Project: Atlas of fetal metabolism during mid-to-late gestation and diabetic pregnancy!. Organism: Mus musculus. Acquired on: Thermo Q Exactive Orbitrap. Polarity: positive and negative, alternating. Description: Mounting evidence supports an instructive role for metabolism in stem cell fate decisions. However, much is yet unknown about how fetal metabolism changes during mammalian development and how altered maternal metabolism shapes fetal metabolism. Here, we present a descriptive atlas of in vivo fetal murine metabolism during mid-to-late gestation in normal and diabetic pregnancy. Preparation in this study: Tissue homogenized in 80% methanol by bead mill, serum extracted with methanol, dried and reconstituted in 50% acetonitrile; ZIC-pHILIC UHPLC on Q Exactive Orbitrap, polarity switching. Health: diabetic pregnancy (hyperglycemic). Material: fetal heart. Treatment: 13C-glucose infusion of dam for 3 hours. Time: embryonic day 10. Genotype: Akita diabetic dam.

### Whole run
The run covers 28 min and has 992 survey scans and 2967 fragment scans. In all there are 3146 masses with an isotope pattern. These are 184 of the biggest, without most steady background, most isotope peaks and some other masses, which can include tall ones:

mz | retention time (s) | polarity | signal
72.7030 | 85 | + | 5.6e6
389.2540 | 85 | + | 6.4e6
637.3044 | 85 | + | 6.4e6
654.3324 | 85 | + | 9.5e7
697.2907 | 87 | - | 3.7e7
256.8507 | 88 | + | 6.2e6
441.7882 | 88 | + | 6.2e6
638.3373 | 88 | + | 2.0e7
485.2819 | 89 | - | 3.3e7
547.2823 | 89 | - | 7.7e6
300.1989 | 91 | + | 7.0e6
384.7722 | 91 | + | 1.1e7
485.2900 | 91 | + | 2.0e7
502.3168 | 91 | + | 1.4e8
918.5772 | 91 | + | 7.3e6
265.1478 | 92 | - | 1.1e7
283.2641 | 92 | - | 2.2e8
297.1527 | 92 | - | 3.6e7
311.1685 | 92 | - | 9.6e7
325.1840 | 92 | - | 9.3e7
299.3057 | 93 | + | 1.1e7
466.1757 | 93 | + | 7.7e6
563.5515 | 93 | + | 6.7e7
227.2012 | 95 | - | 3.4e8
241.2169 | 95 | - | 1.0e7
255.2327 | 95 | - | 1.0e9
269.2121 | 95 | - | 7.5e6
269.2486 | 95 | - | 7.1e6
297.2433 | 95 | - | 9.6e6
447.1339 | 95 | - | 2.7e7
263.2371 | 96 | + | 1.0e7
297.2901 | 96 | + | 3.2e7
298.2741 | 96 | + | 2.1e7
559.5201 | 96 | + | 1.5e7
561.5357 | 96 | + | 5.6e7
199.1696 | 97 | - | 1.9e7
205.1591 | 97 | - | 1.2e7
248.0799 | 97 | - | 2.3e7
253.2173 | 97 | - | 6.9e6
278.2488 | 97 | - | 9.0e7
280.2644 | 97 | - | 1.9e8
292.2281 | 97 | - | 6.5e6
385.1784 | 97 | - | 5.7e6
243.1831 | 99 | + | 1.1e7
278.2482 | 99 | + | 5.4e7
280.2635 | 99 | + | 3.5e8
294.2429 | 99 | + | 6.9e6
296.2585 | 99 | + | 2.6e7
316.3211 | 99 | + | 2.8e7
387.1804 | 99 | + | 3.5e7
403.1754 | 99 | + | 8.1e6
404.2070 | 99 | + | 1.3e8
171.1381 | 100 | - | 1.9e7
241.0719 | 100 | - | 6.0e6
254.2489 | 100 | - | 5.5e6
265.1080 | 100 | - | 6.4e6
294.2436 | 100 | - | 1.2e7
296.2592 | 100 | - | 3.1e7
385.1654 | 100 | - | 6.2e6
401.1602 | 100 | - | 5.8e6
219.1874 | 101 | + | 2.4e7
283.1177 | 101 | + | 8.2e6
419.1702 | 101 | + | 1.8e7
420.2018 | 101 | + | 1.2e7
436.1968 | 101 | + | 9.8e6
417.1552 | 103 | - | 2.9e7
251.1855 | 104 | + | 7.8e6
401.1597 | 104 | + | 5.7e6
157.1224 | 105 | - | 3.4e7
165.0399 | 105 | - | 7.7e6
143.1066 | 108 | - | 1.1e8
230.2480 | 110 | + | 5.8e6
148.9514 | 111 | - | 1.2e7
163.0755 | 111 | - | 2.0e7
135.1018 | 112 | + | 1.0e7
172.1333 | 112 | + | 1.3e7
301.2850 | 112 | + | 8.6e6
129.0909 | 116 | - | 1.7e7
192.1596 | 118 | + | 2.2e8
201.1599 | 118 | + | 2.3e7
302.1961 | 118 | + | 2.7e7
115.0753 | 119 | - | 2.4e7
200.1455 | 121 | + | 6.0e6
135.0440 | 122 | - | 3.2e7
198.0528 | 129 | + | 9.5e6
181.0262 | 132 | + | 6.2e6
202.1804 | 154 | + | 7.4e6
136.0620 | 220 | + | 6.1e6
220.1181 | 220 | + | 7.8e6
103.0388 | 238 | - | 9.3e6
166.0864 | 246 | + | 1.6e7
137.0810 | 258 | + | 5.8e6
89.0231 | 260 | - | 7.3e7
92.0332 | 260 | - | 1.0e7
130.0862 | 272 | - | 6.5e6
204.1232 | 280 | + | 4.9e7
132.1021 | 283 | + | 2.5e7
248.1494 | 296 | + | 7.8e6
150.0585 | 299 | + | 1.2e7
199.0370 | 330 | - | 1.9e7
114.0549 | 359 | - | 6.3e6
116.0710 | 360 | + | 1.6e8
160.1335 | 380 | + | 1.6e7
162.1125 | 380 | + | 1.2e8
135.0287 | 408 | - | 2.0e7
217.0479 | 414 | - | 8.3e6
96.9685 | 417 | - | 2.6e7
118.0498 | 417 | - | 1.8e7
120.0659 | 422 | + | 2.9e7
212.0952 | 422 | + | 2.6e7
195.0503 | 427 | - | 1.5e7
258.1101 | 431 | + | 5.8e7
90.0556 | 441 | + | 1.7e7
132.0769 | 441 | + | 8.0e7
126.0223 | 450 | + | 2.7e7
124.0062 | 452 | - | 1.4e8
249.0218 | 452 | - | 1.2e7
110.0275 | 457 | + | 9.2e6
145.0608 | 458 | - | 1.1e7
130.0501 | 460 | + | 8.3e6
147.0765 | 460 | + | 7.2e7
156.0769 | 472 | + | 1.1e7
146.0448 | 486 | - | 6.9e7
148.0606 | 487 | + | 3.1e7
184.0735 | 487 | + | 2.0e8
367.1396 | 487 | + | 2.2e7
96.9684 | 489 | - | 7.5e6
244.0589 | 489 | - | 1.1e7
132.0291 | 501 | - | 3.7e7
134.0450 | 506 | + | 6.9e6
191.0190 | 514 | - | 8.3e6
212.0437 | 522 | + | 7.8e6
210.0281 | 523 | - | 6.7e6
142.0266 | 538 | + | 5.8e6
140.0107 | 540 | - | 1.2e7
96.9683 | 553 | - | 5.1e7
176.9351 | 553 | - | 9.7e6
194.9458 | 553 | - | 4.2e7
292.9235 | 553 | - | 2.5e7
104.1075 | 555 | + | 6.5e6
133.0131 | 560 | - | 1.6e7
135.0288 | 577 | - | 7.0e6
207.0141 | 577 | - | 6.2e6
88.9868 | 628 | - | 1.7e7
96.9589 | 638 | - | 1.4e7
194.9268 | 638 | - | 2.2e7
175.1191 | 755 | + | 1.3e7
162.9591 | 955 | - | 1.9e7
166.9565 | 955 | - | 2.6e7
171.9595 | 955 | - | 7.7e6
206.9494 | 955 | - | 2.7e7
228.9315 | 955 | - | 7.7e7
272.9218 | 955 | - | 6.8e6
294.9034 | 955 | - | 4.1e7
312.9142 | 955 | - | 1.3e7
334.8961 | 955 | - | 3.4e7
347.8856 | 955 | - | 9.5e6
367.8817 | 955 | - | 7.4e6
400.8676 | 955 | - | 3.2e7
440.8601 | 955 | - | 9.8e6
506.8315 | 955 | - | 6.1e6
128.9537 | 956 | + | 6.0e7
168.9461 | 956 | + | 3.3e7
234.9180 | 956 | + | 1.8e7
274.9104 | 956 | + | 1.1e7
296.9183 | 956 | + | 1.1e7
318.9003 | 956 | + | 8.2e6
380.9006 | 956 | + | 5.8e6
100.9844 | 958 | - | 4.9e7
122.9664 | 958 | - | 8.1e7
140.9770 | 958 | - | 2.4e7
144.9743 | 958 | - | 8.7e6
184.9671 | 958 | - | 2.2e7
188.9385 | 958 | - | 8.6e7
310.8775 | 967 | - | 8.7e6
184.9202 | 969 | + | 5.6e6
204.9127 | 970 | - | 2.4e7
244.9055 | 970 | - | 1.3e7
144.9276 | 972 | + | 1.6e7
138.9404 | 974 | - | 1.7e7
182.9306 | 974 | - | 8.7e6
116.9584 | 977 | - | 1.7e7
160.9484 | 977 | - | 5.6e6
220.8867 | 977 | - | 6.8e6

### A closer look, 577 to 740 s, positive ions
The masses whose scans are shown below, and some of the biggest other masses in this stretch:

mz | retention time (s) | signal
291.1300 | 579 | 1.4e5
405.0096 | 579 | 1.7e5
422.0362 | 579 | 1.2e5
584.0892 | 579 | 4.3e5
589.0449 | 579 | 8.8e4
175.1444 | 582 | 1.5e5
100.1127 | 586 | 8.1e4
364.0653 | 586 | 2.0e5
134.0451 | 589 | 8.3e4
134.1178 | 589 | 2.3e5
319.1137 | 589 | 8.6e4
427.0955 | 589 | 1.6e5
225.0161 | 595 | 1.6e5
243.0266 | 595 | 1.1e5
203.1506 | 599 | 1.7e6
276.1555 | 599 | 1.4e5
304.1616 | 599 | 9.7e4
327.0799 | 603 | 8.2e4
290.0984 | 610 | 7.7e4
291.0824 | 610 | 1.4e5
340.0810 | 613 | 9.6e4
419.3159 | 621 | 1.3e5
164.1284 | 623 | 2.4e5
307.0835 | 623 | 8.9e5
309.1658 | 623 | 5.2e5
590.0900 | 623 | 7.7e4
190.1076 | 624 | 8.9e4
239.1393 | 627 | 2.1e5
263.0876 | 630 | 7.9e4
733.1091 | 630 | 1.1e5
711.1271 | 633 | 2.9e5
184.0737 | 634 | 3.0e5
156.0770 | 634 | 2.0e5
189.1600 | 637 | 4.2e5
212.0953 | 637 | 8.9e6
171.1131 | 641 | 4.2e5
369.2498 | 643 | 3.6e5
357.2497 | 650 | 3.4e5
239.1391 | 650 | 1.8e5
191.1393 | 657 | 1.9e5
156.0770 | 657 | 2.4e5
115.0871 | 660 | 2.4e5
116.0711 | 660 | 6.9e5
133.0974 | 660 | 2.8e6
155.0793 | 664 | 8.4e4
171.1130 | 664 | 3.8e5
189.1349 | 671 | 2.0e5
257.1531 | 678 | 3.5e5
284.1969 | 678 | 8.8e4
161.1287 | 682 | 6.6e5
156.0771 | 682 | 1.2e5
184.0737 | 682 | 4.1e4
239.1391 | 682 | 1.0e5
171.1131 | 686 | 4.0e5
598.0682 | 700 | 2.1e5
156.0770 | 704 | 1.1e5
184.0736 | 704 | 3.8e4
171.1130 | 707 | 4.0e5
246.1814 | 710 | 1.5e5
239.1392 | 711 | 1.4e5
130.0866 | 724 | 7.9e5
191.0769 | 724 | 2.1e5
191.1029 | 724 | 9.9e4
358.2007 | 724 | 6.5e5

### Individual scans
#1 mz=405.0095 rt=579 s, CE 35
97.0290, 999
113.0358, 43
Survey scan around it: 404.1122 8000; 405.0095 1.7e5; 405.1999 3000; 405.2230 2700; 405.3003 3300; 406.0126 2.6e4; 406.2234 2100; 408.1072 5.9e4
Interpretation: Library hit: Uridine 5'-diphosphate; C9H14N2O12P2; [M+H]+; O=c1nc(O)ccn1C1OC(COP(=O)(O)OP(=O)(O)O)C(O)C1O.
Peak formulas, by exact mass: 97.0290: C5H5O2+

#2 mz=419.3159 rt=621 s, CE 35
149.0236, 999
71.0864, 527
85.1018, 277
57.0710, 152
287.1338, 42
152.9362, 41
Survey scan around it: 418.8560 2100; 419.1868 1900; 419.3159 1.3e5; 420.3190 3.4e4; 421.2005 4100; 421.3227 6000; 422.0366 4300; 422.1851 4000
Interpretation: Formula only (level 4): ion C26H43O4+; adduct uncertain.
Peak formulas, by exact mass: 57.0710: C4H9+; 71.0864: C5H11+; 85.1018: C6H13+; 149.0236: C8H5O3+

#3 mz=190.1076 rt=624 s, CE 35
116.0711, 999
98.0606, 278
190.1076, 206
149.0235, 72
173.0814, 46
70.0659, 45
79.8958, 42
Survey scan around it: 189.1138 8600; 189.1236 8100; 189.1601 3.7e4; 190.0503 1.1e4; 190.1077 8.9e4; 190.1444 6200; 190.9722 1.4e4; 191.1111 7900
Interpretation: Composition C8H16NO4+; not identified further.
Peak formulas, by exact mass: 70.0659: C4H8N+; 98.0606: C5H8NO+ loss of C3H8O3; 116.0711: C5H10NO2+ loss of C3H6O2; 173.0814: C8H13O4+ loss of NH3; 190.1076: C8H16NO4+ (precursor)

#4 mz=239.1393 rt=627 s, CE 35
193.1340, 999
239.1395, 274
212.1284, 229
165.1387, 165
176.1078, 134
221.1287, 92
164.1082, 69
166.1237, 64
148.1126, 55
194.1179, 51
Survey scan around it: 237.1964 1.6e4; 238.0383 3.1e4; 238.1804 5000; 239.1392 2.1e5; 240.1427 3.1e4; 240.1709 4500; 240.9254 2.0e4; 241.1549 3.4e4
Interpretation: Composition C12H19N2O3+; not identified further. Class: Carboxylic acids and derivatives.
Peak formulas, by exact mass: 148.1126: C10H14N+ loss of C2H5NO3; 164.1082: C10H14NO+ loss of C2H5NO2; 165.1387: C10H17N2+ loss of C2H2O3; 166.1237: C10H16NO+ loss of C2H3NO2; 176.1078: C11H14NO+ loss of CH5NO2; 193.1340: C11H17N2O+ loss of CH2O2; 194.1179: C11H16NO2+ loss of CH3NO; 212.1284: C11H18NO3+ loss of HCN; 221.1287: C12H17N2O2+ loss of H2O; 239.1395: C12H19N2O3+ (precursor)
Ranked candidates for C12H18N2O3 [M+H]+: O=C(O)C1C2CNCC(C2)C2CCCC(=O)N21, p=4%; 2-amino-6-(2-formyl-5-methylpyrrol-1-yl)hexanoic acid, Cc1ccc(C=O)n1CCCCC(N)C(=O)O (in silico), p=4%; O=C(O)C1CC2(CN1)CC1(CCCC1)NC2=O, p=3%; something else, p=89%

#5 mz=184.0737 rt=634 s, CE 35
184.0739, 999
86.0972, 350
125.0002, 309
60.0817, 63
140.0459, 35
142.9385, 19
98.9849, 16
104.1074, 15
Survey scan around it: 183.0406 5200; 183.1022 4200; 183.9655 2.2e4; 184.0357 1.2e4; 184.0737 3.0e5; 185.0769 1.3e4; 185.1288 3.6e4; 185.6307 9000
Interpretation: Composition C5H15NO4P+; not identified further.
Peak formulas, by exact mass: 60.0817: C3H10N+; 86.0972: C5H12N+ loss of H3PO4; 98.9849: H4O4P+ loss of C5H11N; 104.1074: C5H14NO+ loss of HPO3; 125.0002: C2H6O4P+ loss of C3H9N; 184.0739: C5H15NO4P+ (precursor)

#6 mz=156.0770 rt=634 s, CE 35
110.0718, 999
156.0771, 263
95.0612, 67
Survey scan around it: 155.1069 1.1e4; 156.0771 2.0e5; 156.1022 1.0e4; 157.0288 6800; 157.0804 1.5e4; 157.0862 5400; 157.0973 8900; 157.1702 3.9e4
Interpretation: C6H9N3O2, seen as [M+H]+; assigned to histidine, NC(Cc1c[nH]cn1)C(=O)O.
Peak formulas, by exact mass: 95.0612: C5H7N2+ loss of CH3NO2; 110.0718: C5H8N3+ histidine immonium; 156.0771: C6H10N3O2+ (precursor)
Ranked candidates for C6H9N3O2 [M+H]+: histidine, NC(Cc1c[nH]cn1)C(=O)O, p=90%; something else, p=10%

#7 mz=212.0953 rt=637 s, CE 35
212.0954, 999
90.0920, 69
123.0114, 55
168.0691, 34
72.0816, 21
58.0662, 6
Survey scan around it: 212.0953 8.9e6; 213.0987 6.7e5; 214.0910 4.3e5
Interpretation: Composition C7H18NO4S+; not identified further.
Peak formulas, by exact mass: 58.0662: C3H8N+; 72.0816: C4H10N+; 90.0920: C4H12NO+; 123.0114: C3H7O3S+ loss of C4H11NO; 168.0691: C5H14NO3S+ loss of C2H4O; 212.0954: C7H18NO4S+ (precursor)

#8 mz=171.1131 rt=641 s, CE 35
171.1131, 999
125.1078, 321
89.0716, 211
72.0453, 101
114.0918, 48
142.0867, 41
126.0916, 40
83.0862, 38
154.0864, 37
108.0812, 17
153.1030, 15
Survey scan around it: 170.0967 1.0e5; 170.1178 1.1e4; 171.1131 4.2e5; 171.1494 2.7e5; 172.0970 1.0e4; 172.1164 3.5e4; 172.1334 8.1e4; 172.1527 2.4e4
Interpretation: Composition C8H15N2O2+; not identified further.
Peak formulas, by exact mass: 72.0453: C3H6NO+ loss of C5H9NO; 83.0862: C6H11+ loss of C2H4N2O2; 89.0716: C3H9N2O+ loss of C5H6O; 108.0812: C7H10N+ loss of CH5NO2; 114.0918: C6H12NO+ loss of C2H3NO; 125.1078: C7H13N2+ loss of CH2O2; 126.0916: C7H12NO+ loss of CH3NO; 142.0867: C7H12NO2+ loss of CH3N; 153.1030: C8H13N2O+ loss of H2O; 154.0864: C8H12NO2+ loss of NH3; 171.1131: C8H15N2O2+ (precursor)
Ranked candidates for C8H14N2O2 [M+H]+: 1,5-diazecane-2,6-dione, O=C1CCCCNC(=O)CCN1, p=10%; something else, p=90%

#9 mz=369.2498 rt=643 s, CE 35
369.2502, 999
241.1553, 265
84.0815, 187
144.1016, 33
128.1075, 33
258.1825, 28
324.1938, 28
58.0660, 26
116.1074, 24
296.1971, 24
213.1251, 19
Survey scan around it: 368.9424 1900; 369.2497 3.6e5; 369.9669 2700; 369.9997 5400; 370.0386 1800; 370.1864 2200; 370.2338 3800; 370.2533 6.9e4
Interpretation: Best ion formula, uncertain: C18H33N4O4+.
Peak formulas, by exact mass: 58.0660: C3H8N+; 84.0815: C5H10N+; 116.1074: C6H14NO+; 128.1075: C7H14NO+; 144.1016: C7H14NO2+; 213.1251: C10H17N2O3+; 241.1553: C12H21N2O3+; 258.1825: C12H24N3O3+; 296.1971: C15H26N3O3+ loss of C3H7NO; 324.1938: C16H26N3O4+ loss of C2H7N; 369.2502: C18H33N4O4+ (precursor)

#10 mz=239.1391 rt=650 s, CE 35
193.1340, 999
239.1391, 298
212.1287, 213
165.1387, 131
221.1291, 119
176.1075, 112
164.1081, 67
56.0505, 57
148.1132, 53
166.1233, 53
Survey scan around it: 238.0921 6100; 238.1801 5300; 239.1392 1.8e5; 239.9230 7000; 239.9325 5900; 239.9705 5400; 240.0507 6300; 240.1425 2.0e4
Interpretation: Composition C12H19N2O3+; not identified further. Class: Carboxylic acids and derivatives.
Peak formulas, by exact mass: 56.0505: C3H6N+; 148.1132: C10H14N+ loss of C2H5NO3; 164.1081: C10H14NO+ loss of C2H5NO2; 165.1387: C10H17N2+ loss of C2H2O3; 166.1233: C10H16NO+ loss of C2H3NO2; 176.1075: C11H14NO+ loss of CH5NO2; 193.1340: C11H17N2O+ loss of CH2O2; 212.1287: C11H18NO3+ loss of HCN; 221.1291: C12H17N2O2+ loss of H2O; 239.1391: C12H19N2O3+ (precursor)
Ranked candidates for C12H18N2O3 [M+H]+: O=C(O)C1C2CNCC(C2)C2CCCC(=O)N21, p=4%; 2-amino-6-(2-formyl-5-methylpyrrol-1-yl)hexanoic acid, Cc1ccc(C=O)n1CCCCC(N)C(=O)O (in silico), p=4%; O=C(O)C1CC2(CN1)CC1(CCCC1)NC2=O, p=3%; something else, p=89%

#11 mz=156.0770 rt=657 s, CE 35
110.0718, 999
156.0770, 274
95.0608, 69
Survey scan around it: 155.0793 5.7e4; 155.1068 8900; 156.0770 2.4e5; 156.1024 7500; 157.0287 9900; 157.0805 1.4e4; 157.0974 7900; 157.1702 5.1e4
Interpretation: C6H9N3O2, seen as [M+H]+; assigned to histidine, NC(Cc1c[nH]cn1)C(=O)O.
Peak formulas, by exact mass: 95.0608: C5H7N2+ loss of CH3NO2; 110.0718: C5H8N3+ histidine immonium; 156.0770: C6H10N3O2+ (precursor)
Ranked candidates for C6H9N3O2 [M+H]+: histidine, NC(Cc1c[nH]cn1)C(=O)O, p=90%; something else, p=10%

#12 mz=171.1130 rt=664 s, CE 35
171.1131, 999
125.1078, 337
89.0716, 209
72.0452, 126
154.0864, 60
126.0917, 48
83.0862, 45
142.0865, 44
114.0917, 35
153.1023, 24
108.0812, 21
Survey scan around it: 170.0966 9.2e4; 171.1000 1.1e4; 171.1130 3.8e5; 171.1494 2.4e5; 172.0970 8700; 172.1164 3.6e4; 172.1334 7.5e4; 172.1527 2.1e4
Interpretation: Composition C8H15N2O2+; not identified further.
Peak formulas, by exact mass: 72.0452: C3H6NO+ loss of C5H9NO; 83.0862: C6H11+ loss of C2H4N2O2; 89.0716: C3H9N2O+ loss of C5H6O; 108.0812: C7H10N+ loss of CH5NO2; 114.0917: C6H12NO+ loss of C2H3NO; 125.1078: C7H13N2+ loss of CH2O2; 126.0917: C7H12NO+ loss of CH3NO; 142.0865: C7H12NO2+ loss of CH3N; 153.1023: C8H13N2O+ loss of H2O; 154.0864: C8H12NO2+ loss of NH3; 171.1131: C8H15N2O2+ (precursor)
Ranked candidates for C8H14N2O2 [M+H]+: 1,5-diazecane-2,6-dione, O=C1CCCCNC(=O)CCN1, p=10%; something else, p=90%

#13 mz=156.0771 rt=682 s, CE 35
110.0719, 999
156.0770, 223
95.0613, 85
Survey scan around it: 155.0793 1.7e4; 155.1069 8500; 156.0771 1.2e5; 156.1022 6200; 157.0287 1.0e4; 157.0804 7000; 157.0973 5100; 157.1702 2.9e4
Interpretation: C6H9N3O2, seen as [M+H]+; assigned to histidine, NC(Cc1c[nH]cn1)C(=O)O.
Peak formulas, by exact mass: 95.0613: C5H7N2+ loss of CH3NO2; 110.0719: C5H8N3+ histidine immonium; 156.0770: C6H10N3O2+ (precursor)
Ranked candidates for C6H9N3O2 [M+H]+: histidine, NC(Cc1c[nH]cn1)C(=O)O, p=95%; something else, p=5%

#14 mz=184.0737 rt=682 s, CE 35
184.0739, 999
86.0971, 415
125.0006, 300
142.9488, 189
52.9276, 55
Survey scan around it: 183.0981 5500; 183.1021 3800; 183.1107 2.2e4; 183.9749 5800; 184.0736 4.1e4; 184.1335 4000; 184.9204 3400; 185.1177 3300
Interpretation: Composition C5H15NO4P+; not identified further.
Peak formulas, by exact mass: 86.0971: C5H12N+ loss of H3PO4; 125.0006: C2H6O4P+ loss of C3H9N; 184.0739: C5H15NO4P+ (precursor)

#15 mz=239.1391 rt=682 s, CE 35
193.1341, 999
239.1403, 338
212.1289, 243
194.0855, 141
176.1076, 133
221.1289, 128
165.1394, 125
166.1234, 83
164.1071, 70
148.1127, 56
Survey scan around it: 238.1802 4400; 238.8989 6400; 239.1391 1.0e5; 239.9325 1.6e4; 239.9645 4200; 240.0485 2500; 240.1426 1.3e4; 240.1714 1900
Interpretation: Composition C12H19N2O3+; not identified further.
Peak formulas, by exact mass: 148.1127: C10H14N+ loss of C2H5NO3; 164.1071: C10H14NO+ loss of C2H5NO2; 165.1394: C10H17N2+ loss of C2H2O3; 166.1234: C10H16NO+ loss of C2H3NO2; 176.1076: C11H14NO+ loss of CH5NO2; 193.1341: C11H17N2O+ loss of CH2O2; 212.1289: C11H18NO3+ loss of HCN; 221.1289: C12H17N2O2+ loss of H2O; 239.1403: C12H19N2O3+ (precursor)
Ranked candidates for C12H18N2O3 [M+H]+: O=C(O)C1C2CNCC(C2)C2CCCC(=O)N21, p=4%; 2-amino-6-(2-formyl-5-methylpyrrol-1-yl)hexanoic acid, Cc1ccc(C=O)n1CCCCC(N)C(=O)O (in silico), p=4%; O=C(O)C1CC2(CN1)CC1(CCCC1)NC2=O, p=3%; something else, p=89%

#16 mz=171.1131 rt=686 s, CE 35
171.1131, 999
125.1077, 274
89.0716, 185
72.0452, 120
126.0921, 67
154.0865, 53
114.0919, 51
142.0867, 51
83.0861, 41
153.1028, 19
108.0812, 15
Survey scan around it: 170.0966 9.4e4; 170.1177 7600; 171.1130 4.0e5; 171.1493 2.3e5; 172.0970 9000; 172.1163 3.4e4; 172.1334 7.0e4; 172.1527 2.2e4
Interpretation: Composition C8H15N2O2+; not identified further.
Peak formulas, by exact mass: 72.0452: C3H6NO+ loss of C5H9NO; 83.0861: C6H11+ loss of C2H4N2O2; 89.0716: C3H9N2O+ loss of C5H6O; 108.0812: C7H10N+ loss of CH5NO2; 114.0919: C6H12NO+ loss of C2H3NO; 125.1077: C7H13N2+ loss of CH2O2; 126.0921: C7H12NO+ loss of CH3NO; 142.0867: C7H12NO2+ loss of CH3N; 153.1028: C8H13N2O+ loss of H2O; 154.0865: C8H12NO2+ loss of NH3; 171.1131: C8H15N2O2+ (precursor)
Ranked candidates for C8H14N2O2 [M+H]+: 1,5-diazecane-2,6-dione, O=C1CCCCNC(=O)CCN1, p=10%; something else, p=90%

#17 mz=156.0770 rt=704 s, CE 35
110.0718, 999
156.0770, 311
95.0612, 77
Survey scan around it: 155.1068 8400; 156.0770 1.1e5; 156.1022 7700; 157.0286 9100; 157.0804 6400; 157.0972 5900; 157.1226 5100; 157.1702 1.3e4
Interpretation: C6H9N3O2, seen as [M+H]+; assigned to histidine, NC(Cc1c[nH]cn1)C(=O)O.
Peak formulas, by exact mass: 95.0612: C5H7N2+ loss of CH3NO2; 110.0718: C5H8N3+ histidine immonium; 156.0770: C6H10N3O2+ (precursor)
Ranked candidates for C6H9N3O2 [M+H]+: histidine, NC(Cc1c[nH]cn1)C(=O)O, p=95%; something else, p=5%

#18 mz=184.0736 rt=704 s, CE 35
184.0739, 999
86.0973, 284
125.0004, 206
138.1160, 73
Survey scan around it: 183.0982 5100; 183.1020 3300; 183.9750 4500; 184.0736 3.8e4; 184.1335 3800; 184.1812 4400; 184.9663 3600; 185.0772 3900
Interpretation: Composition C5H15NO4P+; not identified further. Class: Organic phosphoric acids and derivatives.
Peak formulas, by exact mass: 86.0973: C5H12N+ loss of H3PO4; 125.0004: C2H6O4P+ loss of C3H9N; 184.0739: C5H15NO4P+ (precursor)

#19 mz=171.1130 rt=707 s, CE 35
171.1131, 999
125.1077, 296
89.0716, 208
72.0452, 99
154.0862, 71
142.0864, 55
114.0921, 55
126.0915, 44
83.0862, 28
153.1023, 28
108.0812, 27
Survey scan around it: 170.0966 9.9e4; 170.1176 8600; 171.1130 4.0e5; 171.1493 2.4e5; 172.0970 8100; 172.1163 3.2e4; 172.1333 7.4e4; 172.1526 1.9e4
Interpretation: Composition C8H15N2O2+; not identified further.
Peak formulas, by exact mass: 72.0452: C3H6NO+ loss of C5H9NO; 83.0862: C6H11+ loss of C2H4N2O2; 89.0716: C3H9N2O+ loss of C5H6O; 108.0812: C7H10N+ loss of CH5NO2; 114.0921: C6H12NO+ loss of C2H3NO; 125.1077: C7H13N2+ loss of CH2O2; 126.0915: C7H12NO+ loss of CH3NO; 142.0864: C7H12NO2+ loss of CH3N; 153.1023: C8H13N2O+ loss of H2O; 154.0862: C8H12NO2+ loss of NH3; 171.1131: C8H15N2O2+ (precursor)
Ranked candidates for C8H14N2O2 [M+H]+: 1,5-diazecane-2,6-dione, O=C1CCCCNC(=O)CCN1, p=10%; something else, p=90%

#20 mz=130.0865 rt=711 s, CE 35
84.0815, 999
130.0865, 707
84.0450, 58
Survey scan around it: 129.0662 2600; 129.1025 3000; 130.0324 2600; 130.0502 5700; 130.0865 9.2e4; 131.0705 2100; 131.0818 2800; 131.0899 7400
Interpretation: C6H12NO2+; most likely C6H11NO2 as [M+H]+. No structure assigned. Class: Carboxylic acids and derivatives.
Peak formulas, by exact mass: 84.0450: C4H6NO+ loss of C2H6O; 84.0815: C5H10N+ loss of CH2O2; 130.0865: C6H12NO2+ (precursor)
Ranked candidates for C6H11NO2 [M+H]+: Pipecolic acid, O=C(O)C1CCCCN1, p=42%; N-Methyl-L-proline, CN1CCCC1C(=O)O, p=4%; something else, p=54%

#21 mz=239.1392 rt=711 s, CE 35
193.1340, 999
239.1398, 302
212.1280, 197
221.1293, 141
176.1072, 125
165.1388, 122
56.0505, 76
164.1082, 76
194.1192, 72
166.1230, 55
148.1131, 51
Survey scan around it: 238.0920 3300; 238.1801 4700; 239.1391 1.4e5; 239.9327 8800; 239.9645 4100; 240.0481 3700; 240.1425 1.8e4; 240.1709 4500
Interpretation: Composition C12H19N2O3+; not identified further.
Peak formulas, by exact mass: 56.0505: C3H6N+; 148.1131: C10H14N+ loss of C2H5NO3; 164.1082: C10H14NO+ loss of C2H5NO2; 165.1388: C10H17N2+ loss of C2H2O3; 166.1230: C10H16NO+ loss of C2H3NO2; 176.1072: C11H14NO+ loss of CH5NO2; 193.1340: C11H17N2O+ loss of CH2O2; 194.1192: C11H16NO2+ loss of CH3NO; 212.1280: C11H18NO3+ loss of HCN; 221.1293: C12H17N2O2+ loss of H2O; 239.1398: C12H19N2O3+ (precursor)
Ranked candidates for C12H18N2O3 [M+H]+: O=C(O)C1C2CNCC(C2)C2CCCC(=O)N21, p=4%; 2-amino-6-(2-formyl-5-methylpyrrol-1-yl)hexanoic acid, Cc1ccc(C=O)n1CCCCC(N)C(=O)O (in silico), p=4%; O=C(O)C1CC2(CN1)CC1(CCCC1)NC2=O, p=3%; something else, p=89%

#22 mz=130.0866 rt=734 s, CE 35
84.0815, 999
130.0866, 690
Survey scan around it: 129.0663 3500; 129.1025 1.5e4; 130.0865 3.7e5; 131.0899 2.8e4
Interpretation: C6H12NO2+; most likely C6H11NO2 as [M+H]+. No structure assigned. Class: Carboxylic acids and derivatives.
Peak formulas, by exact mass: 84.0815: C5H10N+ loss of CH2O2; 130.0866: C6H12NO2+ (precursor)
Ranked candidates for C6H11NO2 [M+H]+: Pipecolic acid, O=C(O)C1CCCCN1, p=31%; something else, p=69%

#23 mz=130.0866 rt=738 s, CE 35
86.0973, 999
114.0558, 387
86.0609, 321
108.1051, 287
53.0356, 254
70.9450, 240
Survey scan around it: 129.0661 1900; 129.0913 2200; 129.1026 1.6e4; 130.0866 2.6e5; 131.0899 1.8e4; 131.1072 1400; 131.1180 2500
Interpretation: Composition C6H12NO2+; not identified further.
Peak formulas, by exact mass: 86.0609: C4H8NO+ loss of C2H4O; 86.0973: C5H12N+ loss of CO2; 114.0558: C5H8NO2+ loss of CH4

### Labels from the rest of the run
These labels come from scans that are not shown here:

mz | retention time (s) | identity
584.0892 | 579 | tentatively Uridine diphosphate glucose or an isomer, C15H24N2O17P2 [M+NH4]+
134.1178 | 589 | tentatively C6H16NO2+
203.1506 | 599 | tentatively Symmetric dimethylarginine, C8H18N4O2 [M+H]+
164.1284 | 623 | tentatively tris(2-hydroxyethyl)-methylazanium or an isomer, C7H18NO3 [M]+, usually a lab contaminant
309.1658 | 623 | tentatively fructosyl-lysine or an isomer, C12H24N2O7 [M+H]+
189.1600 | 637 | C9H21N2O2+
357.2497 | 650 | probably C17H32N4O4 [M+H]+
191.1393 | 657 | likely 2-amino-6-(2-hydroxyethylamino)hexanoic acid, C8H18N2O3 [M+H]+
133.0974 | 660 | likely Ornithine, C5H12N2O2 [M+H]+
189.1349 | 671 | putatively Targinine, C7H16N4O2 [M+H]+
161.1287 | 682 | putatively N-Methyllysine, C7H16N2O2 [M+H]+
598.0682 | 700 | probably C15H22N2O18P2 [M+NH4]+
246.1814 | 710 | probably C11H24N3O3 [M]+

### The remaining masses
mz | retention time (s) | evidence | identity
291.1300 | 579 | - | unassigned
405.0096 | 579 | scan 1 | putatively Uridine 5'-diphosphate, C9H14N2O12P2 [M+H]+
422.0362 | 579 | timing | probably [M+NH4]+ of the molecule that gives 405.0096 (putatively Uridine 5'-diphosphate)
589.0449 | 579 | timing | probably [M+Na]+ of the molecule that gives 584.0892 (tentatively Uridine diphosphate glucose or an isomer)
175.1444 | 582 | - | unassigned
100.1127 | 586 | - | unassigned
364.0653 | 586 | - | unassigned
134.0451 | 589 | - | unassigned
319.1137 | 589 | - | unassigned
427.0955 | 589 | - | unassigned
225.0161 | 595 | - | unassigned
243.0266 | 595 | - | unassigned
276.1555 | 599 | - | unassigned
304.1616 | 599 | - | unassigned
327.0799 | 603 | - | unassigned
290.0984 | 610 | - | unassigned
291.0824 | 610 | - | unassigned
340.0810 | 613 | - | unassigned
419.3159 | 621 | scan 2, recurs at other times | C26H43O4+ (perhaps background, or a peak's tail)
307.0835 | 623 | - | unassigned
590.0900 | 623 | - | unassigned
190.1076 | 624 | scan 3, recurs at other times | C8H16NO4+ (perhaps background, or a peak's tail)
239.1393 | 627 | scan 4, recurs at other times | C12H19N2O3+ (perhaps background, or a peak's tail)
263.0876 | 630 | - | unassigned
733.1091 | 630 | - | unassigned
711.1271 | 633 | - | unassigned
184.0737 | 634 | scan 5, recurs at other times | C5H15NO4P+ (perhaps background, or a peak's tail)
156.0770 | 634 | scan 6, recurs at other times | histidine, C6H9N3O2 [M+H]+ (perhaps background, or a peak's tail)
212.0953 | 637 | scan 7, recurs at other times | C7H18NO4S+ (perhaps background, or a peak's tail)
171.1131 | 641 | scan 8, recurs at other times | C8H15N2O2+ (perhaps background, or a peak's tail)
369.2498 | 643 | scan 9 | tentatively C18H33N4O4+
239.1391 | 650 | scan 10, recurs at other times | C12H19N2O3+ (perhaps background, or a peak's tail)
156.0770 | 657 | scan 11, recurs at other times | histidine, C6H9N3O2 [M+H]+ (perhaps background, or a peak's tail)
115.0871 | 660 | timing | probably [M+H-H2O]+ of the molecule that gives 133.0974 (likely Ornithine)
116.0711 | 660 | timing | probably [M+H-NH3]+ of the molecule that gives 133.0974 (likely Ornithine)
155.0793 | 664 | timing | probably [M+Na]+ of the molecule that gives 133.0974 (likely Ornithine)
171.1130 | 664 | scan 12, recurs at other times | C8H15N2O2+ (perhaps background, or a peak's tail)
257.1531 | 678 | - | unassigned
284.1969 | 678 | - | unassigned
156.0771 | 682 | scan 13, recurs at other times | histidine, C6H9N3O2 [M+H]+ (perhaps background, or a peak's tail)
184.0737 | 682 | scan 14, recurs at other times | C5H15NO4P+ (perhaps background, or a peak's tail)
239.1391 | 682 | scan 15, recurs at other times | C12H19N2O3+ (perhaps background, or a peak's tail)
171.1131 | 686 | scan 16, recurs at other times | C8H15N2O2+ (perhaps background, or a peak's tail)
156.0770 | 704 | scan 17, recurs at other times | histidine, C6H9N3O2 [M+H]+ (perhaps background, or a peak's tail)
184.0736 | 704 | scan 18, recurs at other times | C5H15NO4P+ (perhaps background, or a peak's tail)
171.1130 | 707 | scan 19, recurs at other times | C8H15N2O2+ (perhaps background, or a peak's tail)
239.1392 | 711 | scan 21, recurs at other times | C12H19N2O3+ (perhaps background, or a peak's tail)
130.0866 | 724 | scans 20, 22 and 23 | probably C6H11NO2 [M+H]+
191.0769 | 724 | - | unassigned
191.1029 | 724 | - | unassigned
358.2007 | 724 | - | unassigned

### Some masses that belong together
- At 579 s, 2 masses probably come from one molecule, putatively Uridine 5'-diphosphate (C9H14N2O12P2): 405.0096 [M+H]+ and 422.0362 [M+NH4]+.
- At 579 s, 2 masses probably come from one molecule, tentatively Uridine diphosphate glucose or an isomer (C15H24N2O17P2): 584.0892 [M+NH4]+ and 589.0449 [M+Na]+.
- At 660 s, 4 masses probably come from one molecule, likely Ornithine (C5H12N2O2): 133.0974 [M+H]+, 155.0793 [M+Na]+, 115.0871 [M+H-H2O]+ and 116.0711 [M+H-NH3]+.